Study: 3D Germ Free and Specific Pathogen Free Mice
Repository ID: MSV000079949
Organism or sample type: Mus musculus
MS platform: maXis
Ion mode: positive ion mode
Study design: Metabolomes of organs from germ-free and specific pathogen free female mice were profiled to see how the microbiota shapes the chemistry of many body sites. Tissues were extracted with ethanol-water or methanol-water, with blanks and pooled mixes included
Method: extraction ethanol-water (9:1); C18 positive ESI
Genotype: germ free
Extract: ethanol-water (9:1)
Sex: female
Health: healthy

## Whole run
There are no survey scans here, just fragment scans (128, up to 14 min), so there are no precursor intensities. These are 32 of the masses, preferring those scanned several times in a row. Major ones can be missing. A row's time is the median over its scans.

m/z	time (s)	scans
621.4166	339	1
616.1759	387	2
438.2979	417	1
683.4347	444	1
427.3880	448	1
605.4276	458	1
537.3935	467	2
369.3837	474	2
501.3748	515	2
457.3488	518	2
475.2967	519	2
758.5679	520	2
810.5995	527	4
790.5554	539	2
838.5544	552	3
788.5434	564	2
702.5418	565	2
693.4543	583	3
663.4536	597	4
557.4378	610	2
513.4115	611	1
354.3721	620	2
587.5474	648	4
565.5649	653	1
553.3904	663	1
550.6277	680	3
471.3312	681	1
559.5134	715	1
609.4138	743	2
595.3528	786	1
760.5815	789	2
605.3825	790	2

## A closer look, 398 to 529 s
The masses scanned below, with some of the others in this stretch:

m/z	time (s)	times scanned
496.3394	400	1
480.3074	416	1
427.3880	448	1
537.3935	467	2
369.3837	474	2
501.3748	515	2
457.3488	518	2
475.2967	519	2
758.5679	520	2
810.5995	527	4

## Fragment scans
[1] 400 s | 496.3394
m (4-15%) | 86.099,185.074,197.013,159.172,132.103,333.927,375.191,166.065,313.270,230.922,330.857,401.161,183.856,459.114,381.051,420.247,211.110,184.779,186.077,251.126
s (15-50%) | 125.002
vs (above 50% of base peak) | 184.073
Ion formula C24H51NO7P+; adduct and structure open. (p = 1.00). Likely class: Glycerophospholipids.
Peak assignments:
166.065: C12H8N+
184.073: C5H15NO4P+
211.110: C8H20O4P+

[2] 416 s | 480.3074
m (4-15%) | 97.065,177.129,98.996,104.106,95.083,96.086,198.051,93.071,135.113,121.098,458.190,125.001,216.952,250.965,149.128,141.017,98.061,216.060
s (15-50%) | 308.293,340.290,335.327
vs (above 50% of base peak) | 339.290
Ion formula C23H47NO7P+; adduct and structure open. (p = 0.99). Likely class: Glycerophospholipids.
Peak assignments:
93.071: C7H9+
97.065: C6H9O+
98.061: C5H8NO+
141.017: C6H5O4+
308.293: C20H38NO+
339.290: C21H39O3+

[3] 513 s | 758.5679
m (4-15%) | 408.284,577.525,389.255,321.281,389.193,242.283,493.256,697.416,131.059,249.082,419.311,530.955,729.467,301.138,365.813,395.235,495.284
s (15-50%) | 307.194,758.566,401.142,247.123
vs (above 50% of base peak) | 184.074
PC 34:2, C42H80NO8P, [M+H]+; phosphatidylcholine by its class-specific fragments. Sum composition; the individual chains are not resolved.
Peak assignments:
184.074: C5H15NO4P+
242.283: C16H36N+
307.194: C21H25NO+•
577.525: C40H67NO+•
758.566: C42H81NO8P+ (precursor)

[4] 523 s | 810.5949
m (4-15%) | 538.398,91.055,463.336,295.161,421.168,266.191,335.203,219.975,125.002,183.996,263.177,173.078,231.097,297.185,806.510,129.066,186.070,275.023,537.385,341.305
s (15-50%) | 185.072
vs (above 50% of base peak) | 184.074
Fragments are those of a phosphatidylcholine. Mass fits PC 38:4, C46H84NO8P, as [M+H]+.
Peak assignments:
91.055: C7H7+
184.074: C5H15NO4P+
263.177: C13H28O3P+
266.191: C19H24N+
297.185: C20H25O2+
341.305: C21H41O3+
463.336: C28H48O3P+

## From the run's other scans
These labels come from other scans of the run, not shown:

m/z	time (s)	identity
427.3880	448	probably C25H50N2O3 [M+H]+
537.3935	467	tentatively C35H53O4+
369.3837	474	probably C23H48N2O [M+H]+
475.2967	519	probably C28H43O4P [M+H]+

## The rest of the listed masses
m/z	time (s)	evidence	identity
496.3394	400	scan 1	C24H51NO7P+
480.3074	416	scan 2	C23H47NO7P+
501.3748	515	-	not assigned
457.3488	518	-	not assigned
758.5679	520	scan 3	PC 34:2, C42H80NO8P [M+H]+
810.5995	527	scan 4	PC 38:4, C46H84NO8P [M+H]+